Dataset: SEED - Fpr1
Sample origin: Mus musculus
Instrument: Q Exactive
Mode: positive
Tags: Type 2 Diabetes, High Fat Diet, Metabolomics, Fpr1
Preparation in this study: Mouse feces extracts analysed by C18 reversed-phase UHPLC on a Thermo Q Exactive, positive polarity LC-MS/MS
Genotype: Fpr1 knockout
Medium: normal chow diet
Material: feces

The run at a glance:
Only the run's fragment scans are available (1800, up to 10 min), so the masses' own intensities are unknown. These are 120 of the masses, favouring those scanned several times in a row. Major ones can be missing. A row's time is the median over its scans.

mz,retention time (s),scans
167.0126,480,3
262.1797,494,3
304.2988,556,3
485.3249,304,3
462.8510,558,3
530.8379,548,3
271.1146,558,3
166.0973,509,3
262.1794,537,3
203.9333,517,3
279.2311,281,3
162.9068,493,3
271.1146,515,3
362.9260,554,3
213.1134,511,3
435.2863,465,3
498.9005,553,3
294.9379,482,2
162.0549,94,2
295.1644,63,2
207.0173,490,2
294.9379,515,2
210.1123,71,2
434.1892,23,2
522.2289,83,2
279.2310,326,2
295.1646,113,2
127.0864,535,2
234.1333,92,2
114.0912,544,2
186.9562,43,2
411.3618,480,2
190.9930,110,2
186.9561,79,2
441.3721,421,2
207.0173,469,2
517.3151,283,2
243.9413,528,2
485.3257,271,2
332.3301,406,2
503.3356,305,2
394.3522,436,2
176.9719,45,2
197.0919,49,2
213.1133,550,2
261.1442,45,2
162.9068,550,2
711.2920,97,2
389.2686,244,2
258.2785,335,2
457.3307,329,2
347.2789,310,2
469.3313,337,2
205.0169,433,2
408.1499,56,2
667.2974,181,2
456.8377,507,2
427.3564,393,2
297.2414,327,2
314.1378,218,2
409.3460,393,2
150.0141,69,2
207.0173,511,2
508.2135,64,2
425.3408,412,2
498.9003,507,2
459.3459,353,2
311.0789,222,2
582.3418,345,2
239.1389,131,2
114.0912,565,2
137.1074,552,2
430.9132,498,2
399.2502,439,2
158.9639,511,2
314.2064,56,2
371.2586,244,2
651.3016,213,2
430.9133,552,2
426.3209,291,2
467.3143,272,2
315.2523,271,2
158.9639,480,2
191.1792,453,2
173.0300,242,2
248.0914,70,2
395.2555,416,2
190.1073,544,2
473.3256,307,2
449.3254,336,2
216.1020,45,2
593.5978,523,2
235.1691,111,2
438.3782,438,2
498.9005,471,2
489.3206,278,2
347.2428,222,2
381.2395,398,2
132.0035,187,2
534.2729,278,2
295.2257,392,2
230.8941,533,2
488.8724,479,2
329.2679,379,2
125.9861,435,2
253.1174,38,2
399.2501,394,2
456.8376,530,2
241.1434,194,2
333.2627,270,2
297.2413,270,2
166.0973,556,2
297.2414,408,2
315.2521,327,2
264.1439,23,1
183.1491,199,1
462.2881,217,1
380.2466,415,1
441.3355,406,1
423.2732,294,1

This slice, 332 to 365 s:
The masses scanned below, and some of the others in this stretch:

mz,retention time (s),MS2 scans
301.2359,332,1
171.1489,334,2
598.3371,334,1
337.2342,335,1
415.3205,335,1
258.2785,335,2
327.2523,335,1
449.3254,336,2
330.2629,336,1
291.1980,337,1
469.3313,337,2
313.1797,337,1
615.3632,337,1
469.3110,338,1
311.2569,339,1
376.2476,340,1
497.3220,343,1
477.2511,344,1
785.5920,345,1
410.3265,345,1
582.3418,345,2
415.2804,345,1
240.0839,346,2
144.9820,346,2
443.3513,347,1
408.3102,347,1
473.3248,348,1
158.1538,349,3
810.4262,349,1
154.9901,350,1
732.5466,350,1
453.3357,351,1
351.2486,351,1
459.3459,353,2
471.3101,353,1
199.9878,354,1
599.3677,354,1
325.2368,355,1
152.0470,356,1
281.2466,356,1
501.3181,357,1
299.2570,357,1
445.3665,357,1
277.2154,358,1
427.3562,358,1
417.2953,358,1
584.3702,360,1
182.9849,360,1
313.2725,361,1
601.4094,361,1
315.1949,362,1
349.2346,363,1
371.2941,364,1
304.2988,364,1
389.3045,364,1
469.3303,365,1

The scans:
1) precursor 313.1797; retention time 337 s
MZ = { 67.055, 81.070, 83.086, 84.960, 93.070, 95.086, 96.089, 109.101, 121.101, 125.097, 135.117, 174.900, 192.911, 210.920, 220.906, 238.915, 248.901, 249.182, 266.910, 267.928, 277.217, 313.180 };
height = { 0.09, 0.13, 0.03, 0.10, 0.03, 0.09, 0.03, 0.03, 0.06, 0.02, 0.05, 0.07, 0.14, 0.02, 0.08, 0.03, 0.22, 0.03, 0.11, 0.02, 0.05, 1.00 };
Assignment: Tentative composition C20H25O3+. This scan alone may not settle the call.

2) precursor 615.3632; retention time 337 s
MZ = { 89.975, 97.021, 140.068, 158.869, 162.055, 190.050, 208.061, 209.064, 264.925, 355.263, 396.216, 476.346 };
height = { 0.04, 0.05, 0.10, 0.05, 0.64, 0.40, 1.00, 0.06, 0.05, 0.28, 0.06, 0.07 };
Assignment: Tentative composition C34H51N2O8+. Estimated probability 0.65. Likely class: Steroids and steroid derivatives.
Fragment ions: 162.055 C9H8NO2+; 190.050 C10H8NO3+; 208.061 C10H10NO4+; 355.263 C24H35O2+; 396.216 C24H30NO4+

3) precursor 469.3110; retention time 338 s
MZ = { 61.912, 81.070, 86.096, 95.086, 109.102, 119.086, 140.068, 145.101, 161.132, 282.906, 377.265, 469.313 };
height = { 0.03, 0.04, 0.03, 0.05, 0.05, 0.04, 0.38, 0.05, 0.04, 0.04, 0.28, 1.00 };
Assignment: Tentative composition C22H47NO7P+. The selected precursor is its M+1 isotope peak.

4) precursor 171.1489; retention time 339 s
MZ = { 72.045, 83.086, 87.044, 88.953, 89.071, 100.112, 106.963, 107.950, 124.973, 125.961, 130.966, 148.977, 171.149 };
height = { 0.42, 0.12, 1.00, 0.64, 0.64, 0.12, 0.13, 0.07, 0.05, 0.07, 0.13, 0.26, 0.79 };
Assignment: Ion C9H19N2O+, likely [M+H]+ of C9H18N2O; structure open. Some main peaks are unassigned, so the spectrum may be mixed.

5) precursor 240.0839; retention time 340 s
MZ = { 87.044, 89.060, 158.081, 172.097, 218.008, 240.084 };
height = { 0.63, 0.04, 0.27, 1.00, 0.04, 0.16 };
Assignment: Tentative composition C9H15NNaO5+. Another ion of the same compound would help confirm this. Estimated probability 0.79.
Fragment ions: 87.044 C4H7O2+; 158.081 C7H12NO3+ (loss of C2H3NaO2); 172.097 C8H14NO3+ (loss of CHNaO2); 240.084 C9H15NNaO5+ (precursor)

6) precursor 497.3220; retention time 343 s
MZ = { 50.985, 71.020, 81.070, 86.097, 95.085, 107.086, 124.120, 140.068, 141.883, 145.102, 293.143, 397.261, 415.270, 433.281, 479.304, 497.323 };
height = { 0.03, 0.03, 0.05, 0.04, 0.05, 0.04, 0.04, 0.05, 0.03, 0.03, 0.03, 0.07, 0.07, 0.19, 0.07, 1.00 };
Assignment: Fragments with one fitting formula: 145.102 C11H13+, 107.086 C8H11+, 95.085 C7H11+, 86.097 C5H12N+, 81.070 C6H9+.

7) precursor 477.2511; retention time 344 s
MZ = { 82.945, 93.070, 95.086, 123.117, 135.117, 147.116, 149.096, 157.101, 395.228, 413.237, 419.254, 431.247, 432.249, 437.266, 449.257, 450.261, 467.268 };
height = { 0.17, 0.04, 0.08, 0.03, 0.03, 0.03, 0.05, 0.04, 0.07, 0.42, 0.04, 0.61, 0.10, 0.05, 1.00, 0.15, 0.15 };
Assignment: Neutral losses: CO to 449.257, CH2O2 to 431.247, CH2O2 + H2O to 413.237. Fragments with one fitting formula: 95.086 C7H11+.

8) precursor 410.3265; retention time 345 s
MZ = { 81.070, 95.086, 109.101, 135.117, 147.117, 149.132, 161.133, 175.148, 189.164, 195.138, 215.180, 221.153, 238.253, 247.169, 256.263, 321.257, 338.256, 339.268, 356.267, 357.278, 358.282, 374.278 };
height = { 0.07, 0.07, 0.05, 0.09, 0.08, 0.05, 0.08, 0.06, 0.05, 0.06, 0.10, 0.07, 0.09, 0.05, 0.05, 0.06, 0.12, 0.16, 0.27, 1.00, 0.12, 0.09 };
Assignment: Level 3: C24H40O4 | [M+NH4]+ | Deoxycholic acid or isomer | CC(CCC(=O)O)C1CCC2C3CCC4CC(O)CCC4(C)C3CC(O)C12C Could also be ChenoDeoxyCholic acid (CC(CCC(=O)O)C1CCC2C3C(O)CC4CC(O)CCC4(C)C3CCC12C). Compound class: Lipids and lipid-like molecules > Steroids and steroid derivatives.
Fragment ions: 81.070 C6H9+; 95.086 C7H11+; 109.101 C8H13+; 135.117 C10H15+; 147.117 C11H15+; 149.132 C11H17+; 161.133 C12H17+; 175.148 C13H19+; 189.164 C14H21+; 195.138 C12H19O2+; 215.180 C16H23+; 221.153 C14H21O2+; 321.257 C24H33+; 339.268 C24H35O+; 357.278 C24H37O2+ (loss of 2 H2O + NH3)

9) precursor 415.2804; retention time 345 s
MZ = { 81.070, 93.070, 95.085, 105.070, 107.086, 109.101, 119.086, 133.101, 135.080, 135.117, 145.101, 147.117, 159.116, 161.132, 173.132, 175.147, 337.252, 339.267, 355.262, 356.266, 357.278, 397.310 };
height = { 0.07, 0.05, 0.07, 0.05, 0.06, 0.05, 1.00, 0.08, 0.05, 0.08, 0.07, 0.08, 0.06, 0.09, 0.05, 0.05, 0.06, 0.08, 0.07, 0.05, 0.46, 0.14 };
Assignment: Elutes with scan 8, and together they fit one molecule, C24H40O4, as [M+NH4]+ there and [M+Na]+ here. From this scan alone: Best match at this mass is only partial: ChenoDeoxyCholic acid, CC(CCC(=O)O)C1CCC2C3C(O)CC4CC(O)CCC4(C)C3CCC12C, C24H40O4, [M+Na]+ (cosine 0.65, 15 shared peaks). Ranked ion formulas (unconfirmed): C24H40NaO4+ 0.27. Fragments with one fitting formula: 161.132 C12H17+, 159.116 C12H15+, 147.117 C11H15+, 145.101 C11H13+, 135.117 C10H15+, 133.101 C10H13+, 119.086 C9H11+, 107.086 C8H11+, 95.085 C7H11+, 93.070 C7H9+, 81.070 C6H9+.

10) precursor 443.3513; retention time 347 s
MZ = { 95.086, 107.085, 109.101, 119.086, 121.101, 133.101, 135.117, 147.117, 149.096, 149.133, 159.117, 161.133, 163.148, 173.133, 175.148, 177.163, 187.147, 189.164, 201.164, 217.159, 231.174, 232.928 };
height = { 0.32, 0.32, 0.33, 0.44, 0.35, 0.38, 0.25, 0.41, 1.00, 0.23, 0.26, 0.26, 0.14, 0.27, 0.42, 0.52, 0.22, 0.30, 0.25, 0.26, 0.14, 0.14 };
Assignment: Ion C29H47O3+, likely [M+H]+ of C29H46O3; structure open. Estimated probability 0.79.
Fragment ions: 95.086 C7H11+; 107.085 C8H11+; 109.101 C8H13+; 119.086 C9H11+; 121.101 C9H13+; 133.101 C10H13+; 135.117 C10H15+; 147.117 C11H15+; 149.096 C10H13O+; 149.133 C11H17+; 159.117 C12H15+; 161.133 C12H17+; 163.148 C12H19+; 173.133 C13H17+; 175.148 C13H19+; 177.163 C13H21+; 189.164 C14H21+; 201.164 C15H21+; 217.159 C15H21O+; 231.174 C16H23O+

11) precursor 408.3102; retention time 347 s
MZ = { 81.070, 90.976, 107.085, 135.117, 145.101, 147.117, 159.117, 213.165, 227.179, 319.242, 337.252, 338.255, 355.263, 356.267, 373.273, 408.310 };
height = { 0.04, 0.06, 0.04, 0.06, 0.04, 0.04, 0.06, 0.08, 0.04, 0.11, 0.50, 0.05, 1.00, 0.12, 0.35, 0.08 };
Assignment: Tentatively 7alpha-hydroxy-3-oxo-5beta-cholan-24-oate, CC(CCC(=O)O)C1CCC2C3C(O)CC4CC(=O)CCC4(C)C3CCC12C or a related isomer (C24H38O4, [M+NH4]+). Estimated probability 0.67. Likely class: Steroids and steroid derivatives.
Fragment ions: 81.070 C6H9+; 107.085 C8H11+; 135.117 C10H15+; 145.101 C11H13+; 147.117 C11H15+; 159.117 C12H15+; 213.165 C16H21+; 319.242 C24H31+; 337.252 C24H33O+; 355.263 C24H35O2+ (loss of 2 H2O + NH3); 373.273 C24H37O3+ (loss of H2O + NH3); 408.310 C24H42NO4+ (precursor)

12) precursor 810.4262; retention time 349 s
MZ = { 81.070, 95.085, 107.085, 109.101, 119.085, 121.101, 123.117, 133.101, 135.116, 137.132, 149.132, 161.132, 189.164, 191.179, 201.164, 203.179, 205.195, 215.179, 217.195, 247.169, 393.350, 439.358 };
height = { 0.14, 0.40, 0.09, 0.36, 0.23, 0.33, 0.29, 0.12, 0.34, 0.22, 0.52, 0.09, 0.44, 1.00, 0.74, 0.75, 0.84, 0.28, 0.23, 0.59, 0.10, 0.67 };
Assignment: Ion C41H64NO15+, likely [M+NH4]+ of C41H60O15; structure open. Estimated probability 0.70.
Fragment ions: 81.070 C6H9+; 95.085 C7H11+; 107.085 C8H11+; 109.101 C8H13+; 119.085 C9H11+; 121.101 C9H13+; 123.117 C9H15+; 133.101 C10H13+; 135.116 C10H15+; 137.132 C10H17+; 149.132 C11H17+; 161.132 C12H17+; 189.164 C14H21+; 191.179 C14H23+; 201.164 C15H21+; 203.179 C15H23+; 205.195 C15H25+; 215.179 C16H23+; 217.195 C16H25+; 247.169 C16H23O2+; 393.350 C29H45+; 439.358 C30H47O2+
Structure candidates for C41H60O15 [M+NH4]+, most likely first: Betavulgaroside II, CC1(C)CCC2(C(=O)O)CCC3(C)C(=CCC4C5(C)CCC(OC6OC(C(=O)O)C7OC(O)(C(=O)O)C(OCC(=O)O)OC7C6O)C(C)(C)C5CCC43C)C2C1, p=0.19; CC1(C)CCC2(C(=O)OC3OC(C(=O)O)C(O)C(O)C3O)CCC3(C)C(=CCC4C5(C)CCC(OC6OC(C(=O)O)C(=O)OC6O)C(C)(C)C5CCC43C)C2C1 (in silico), p=0.04; none of these, p=0.77

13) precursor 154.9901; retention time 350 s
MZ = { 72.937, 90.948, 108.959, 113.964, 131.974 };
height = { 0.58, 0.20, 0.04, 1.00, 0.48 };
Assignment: Reads as inorganic or metal-containing ion. Estimated probability 0.80.

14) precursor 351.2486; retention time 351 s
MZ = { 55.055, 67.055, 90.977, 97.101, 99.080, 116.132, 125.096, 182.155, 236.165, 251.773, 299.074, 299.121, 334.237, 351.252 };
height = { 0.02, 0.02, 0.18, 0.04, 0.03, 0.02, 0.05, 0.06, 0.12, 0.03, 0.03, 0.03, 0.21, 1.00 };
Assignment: Fragments with one fitting formula: 125.096 C8H13O+, 97.101 C7H13+, 67.055 C5H7+, 55.055 C4H7+.

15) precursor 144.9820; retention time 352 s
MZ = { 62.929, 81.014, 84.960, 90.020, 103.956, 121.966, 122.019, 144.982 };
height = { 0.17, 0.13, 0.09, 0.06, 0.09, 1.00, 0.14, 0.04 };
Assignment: Reads as inorganic or metal-containing ion. Estimated probability 0.80.

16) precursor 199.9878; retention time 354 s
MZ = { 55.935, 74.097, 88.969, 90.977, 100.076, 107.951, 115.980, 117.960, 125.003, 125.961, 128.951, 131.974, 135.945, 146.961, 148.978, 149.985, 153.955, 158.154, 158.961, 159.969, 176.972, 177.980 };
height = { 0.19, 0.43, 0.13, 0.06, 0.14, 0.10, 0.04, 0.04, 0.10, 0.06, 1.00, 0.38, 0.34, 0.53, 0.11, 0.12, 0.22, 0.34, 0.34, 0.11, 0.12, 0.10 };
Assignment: Reads as inorganic or metal-containing ion. Estimated probability 0.80.

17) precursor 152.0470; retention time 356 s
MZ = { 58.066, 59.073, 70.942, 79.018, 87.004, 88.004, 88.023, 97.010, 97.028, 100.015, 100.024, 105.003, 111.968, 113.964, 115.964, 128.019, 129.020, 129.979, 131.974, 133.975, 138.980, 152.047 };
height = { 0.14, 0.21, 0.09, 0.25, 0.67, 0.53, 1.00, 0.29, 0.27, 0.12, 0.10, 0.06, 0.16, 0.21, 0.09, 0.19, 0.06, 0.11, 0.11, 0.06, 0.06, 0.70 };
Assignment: Fragments with one fitting formula: 79.018 C5H3O+, 58.066 C3H8N+.

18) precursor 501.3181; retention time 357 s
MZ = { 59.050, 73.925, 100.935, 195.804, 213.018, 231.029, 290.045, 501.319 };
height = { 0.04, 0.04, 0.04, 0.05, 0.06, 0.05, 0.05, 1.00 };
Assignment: Tentative composition C30H45O6+. This scan alone may not settle the call.

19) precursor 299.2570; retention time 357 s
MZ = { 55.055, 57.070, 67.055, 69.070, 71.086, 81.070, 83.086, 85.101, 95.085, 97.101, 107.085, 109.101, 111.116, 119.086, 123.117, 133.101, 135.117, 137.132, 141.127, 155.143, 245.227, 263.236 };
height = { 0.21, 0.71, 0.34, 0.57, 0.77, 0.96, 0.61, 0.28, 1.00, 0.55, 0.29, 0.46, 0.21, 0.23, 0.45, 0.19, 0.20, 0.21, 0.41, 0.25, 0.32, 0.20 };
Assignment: Ion C18H35O3+, likely [M+H]+ of C18H34O3; structure open. Estimated probability 0.84. Likely class: Fatty Acyls.
Fragment ions: 55.055 C4H7+; 57.070 C4H9+; 67.055 C5H7+; 69.070 C5H9+; 71.086 C5H11+; 81.070 C6H9+; 83.086 C6H11+; 85.101 C6H13+; 95.085 C7H11+; 97.101 C7H13+; 107.085 C8H11+; 109.101 C8H13+; 111.116 C8H15+; 119.086 C9H11+; 123.117 C9H15+; 133.101 C10H13+; 135.117 C10H15+; 137.132 C10H17+; 141.127 C9H17O+; 155.143 C10H19O+; 245.227 C18H29+ (loss of 3 H2O); 263.236 C18H31O+ (loss of 2 H2O)

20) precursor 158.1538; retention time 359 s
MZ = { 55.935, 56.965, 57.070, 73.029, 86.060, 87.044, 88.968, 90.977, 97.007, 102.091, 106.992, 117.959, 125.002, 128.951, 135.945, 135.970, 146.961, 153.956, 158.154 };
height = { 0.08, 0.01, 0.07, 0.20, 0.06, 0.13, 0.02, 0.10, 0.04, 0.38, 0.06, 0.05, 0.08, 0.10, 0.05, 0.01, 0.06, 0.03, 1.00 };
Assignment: Ion C9H20NO+, likely [M+H]+ of C9H19NO; structure open.

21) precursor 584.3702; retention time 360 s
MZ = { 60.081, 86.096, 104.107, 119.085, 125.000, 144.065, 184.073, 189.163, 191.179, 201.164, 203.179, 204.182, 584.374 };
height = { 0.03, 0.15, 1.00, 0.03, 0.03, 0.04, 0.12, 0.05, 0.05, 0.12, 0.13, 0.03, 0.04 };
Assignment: Tentative composition C31H55NO7P+. Estimated probability 0.76. Likely class: Glycerophospholipids. This scan alone may not settle the call.
Fragment ions: 86.096 C5H12N+; 104.107 C5H14NO+; 144.065 C6H10NO3+; 184.073 C5H15NO4P+; 189.163 C14H21+; 191.179 C14H23+; 201.164 C15H21+; 203.179 C15H23+; 584.374 C31H55NO7P+ (precursor)

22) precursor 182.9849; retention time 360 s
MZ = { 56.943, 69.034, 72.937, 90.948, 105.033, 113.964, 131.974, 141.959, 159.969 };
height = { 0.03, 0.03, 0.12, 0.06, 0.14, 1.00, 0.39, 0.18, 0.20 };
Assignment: Reads as inorganic or metal-containing ion. Estimated probability 0.80.

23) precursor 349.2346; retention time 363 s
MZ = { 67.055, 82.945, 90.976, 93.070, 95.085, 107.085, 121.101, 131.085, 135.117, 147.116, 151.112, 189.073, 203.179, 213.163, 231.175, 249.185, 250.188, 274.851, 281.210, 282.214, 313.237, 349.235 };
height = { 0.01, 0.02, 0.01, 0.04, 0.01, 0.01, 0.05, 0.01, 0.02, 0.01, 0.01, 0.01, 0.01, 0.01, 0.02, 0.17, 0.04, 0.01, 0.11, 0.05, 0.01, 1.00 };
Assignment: Tentative composition C19H34NaO4+. Another ion of the same compound would help confirm this. Estimated probability 0.85.
Fragment ions: 67.055 C5H7+; 93.070 C7H9+; 95.085 C7H11+; 107.085 C8H11+; 121.101 C9H13+; 131.085 C10H11+; 135.117 C10H15+; 147.116 C11H15+; 151.112 C10H15O+; 203.179 C15H23+; 213.163 C16H21+; 231.175 C16H23O+; 249.185 C16H25O2+; 313.237 C18H33O4+ (loss of CHNa); 349.235 C19H34NaO4+ (precursor)

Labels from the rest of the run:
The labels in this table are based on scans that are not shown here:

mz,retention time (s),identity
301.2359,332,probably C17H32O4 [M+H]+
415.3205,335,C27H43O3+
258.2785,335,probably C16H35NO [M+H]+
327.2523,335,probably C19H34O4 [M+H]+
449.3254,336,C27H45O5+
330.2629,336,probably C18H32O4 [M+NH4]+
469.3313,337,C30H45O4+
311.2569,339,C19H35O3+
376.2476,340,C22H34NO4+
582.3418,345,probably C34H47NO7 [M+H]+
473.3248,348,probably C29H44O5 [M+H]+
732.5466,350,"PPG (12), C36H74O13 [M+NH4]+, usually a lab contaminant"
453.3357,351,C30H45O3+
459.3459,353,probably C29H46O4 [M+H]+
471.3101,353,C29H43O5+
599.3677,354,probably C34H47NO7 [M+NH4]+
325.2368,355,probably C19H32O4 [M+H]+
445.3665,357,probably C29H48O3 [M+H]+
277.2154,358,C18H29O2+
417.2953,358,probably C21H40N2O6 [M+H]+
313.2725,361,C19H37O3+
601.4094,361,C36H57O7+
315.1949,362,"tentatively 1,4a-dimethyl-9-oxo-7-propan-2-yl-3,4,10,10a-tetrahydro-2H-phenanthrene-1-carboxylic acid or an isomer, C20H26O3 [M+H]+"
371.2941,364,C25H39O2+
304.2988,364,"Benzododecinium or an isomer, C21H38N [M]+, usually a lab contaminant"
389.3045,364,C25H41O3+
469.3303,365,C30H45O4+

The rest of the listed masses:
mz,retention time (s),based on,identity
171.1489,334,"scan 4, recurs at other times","probably C9H18N2O [M+H]+ (the spectrum may be mixed) (perhaps background, or a peak's tail)"
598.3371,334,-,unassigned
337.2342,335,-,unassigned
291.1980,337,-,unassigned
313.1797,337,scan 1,tentatively C20H25O3+
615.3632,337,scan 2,tentatively C34H51N2O8+
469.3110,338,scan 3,perhaps an isotope peak of C22H47NO7P+
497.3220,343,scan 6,unassigned
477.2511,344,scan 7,unassigned
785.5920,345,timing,probably [2M+H]+ of the molecule that gives 410.3265 (tentatively Deoxycholic acid or an isomer)
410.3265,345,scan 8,"tentatively Deoxycholic acid or an isomer, C24H40O4 [M+NH4]+"
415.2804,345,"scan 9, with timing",probably [M+Na]+ of the molecule that gives 410.3265 (tentatively Deoxycholic acid or an isomer)
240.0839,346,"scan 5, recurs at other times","tentatively C9H15NNaO5+ (perhaps background, or a peak's tail)"
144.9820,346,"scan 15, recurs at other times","probably an inorganic or metal-containing ion (perhaps background, or a peak's tail)"
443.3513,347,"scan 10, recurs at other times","probably C29H46O3 [M+H]+ (perhaps background, or a peak's tail)"
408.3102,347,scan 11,"tentatively 7alpha-hydroxy-3-oxo-5beta-cholan-24-oate or an isomer, C24H38O4 [M+NH4]+"
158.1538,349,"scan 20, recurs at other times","probably C9H19NO [M+H]+ (perhaps background, or a peak's tail)"
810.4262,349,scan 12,probably C41H60O15 [M+NH4]+
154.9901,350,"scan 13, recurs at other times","probably an inorganic or metal-containing ion (perhaps background, or a peak's tail)"
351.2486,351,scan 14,unassigned
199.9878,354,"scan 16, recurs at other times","probably an inorganic or metal-containing ion (perhaps background, or a peak's tail)"
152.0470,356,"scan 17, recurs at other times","unassigned (perhaps background, or a peak's tail)"
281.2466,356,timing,probably [M+H-H2O]+ of the molecule that gives 299.2570 (C18H34O3)
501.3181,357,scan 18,tentatively C30H45O6+
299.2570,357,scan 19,probably C18H34O3 [M+H]+
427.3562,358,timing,probably [M+H-H2O]+ of the molecule that gives 445.3665 (C29H48O3)
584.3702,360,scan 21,tentatively C31H55NO7P+
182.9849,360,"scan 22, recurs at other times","probably an inorganic or metal-containing ion (perhaps background, or a peak's tail)"
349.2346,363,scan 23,tentatively C19H34NaO4+

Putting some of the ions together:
- At 345 s, 3 masses probably come from one molecule, tentatively Deoxycholic acid or an isomer (C24H40O4): 410.3265 [M+NH4]+, 415.2804 [M+Na]+ and 785.5920 [2M+H]+.
- At 357 s, 2 masses probably come from one molecule, C18H34O3: 299.2570 [M+H]+ and 281.2466 [M+H-H2O]+.
- At 357 s, 2 masses probably come from one molecule, C29H48O3: 445.3665 [M+H]+ and 427.3562 [M+H-H2O]+.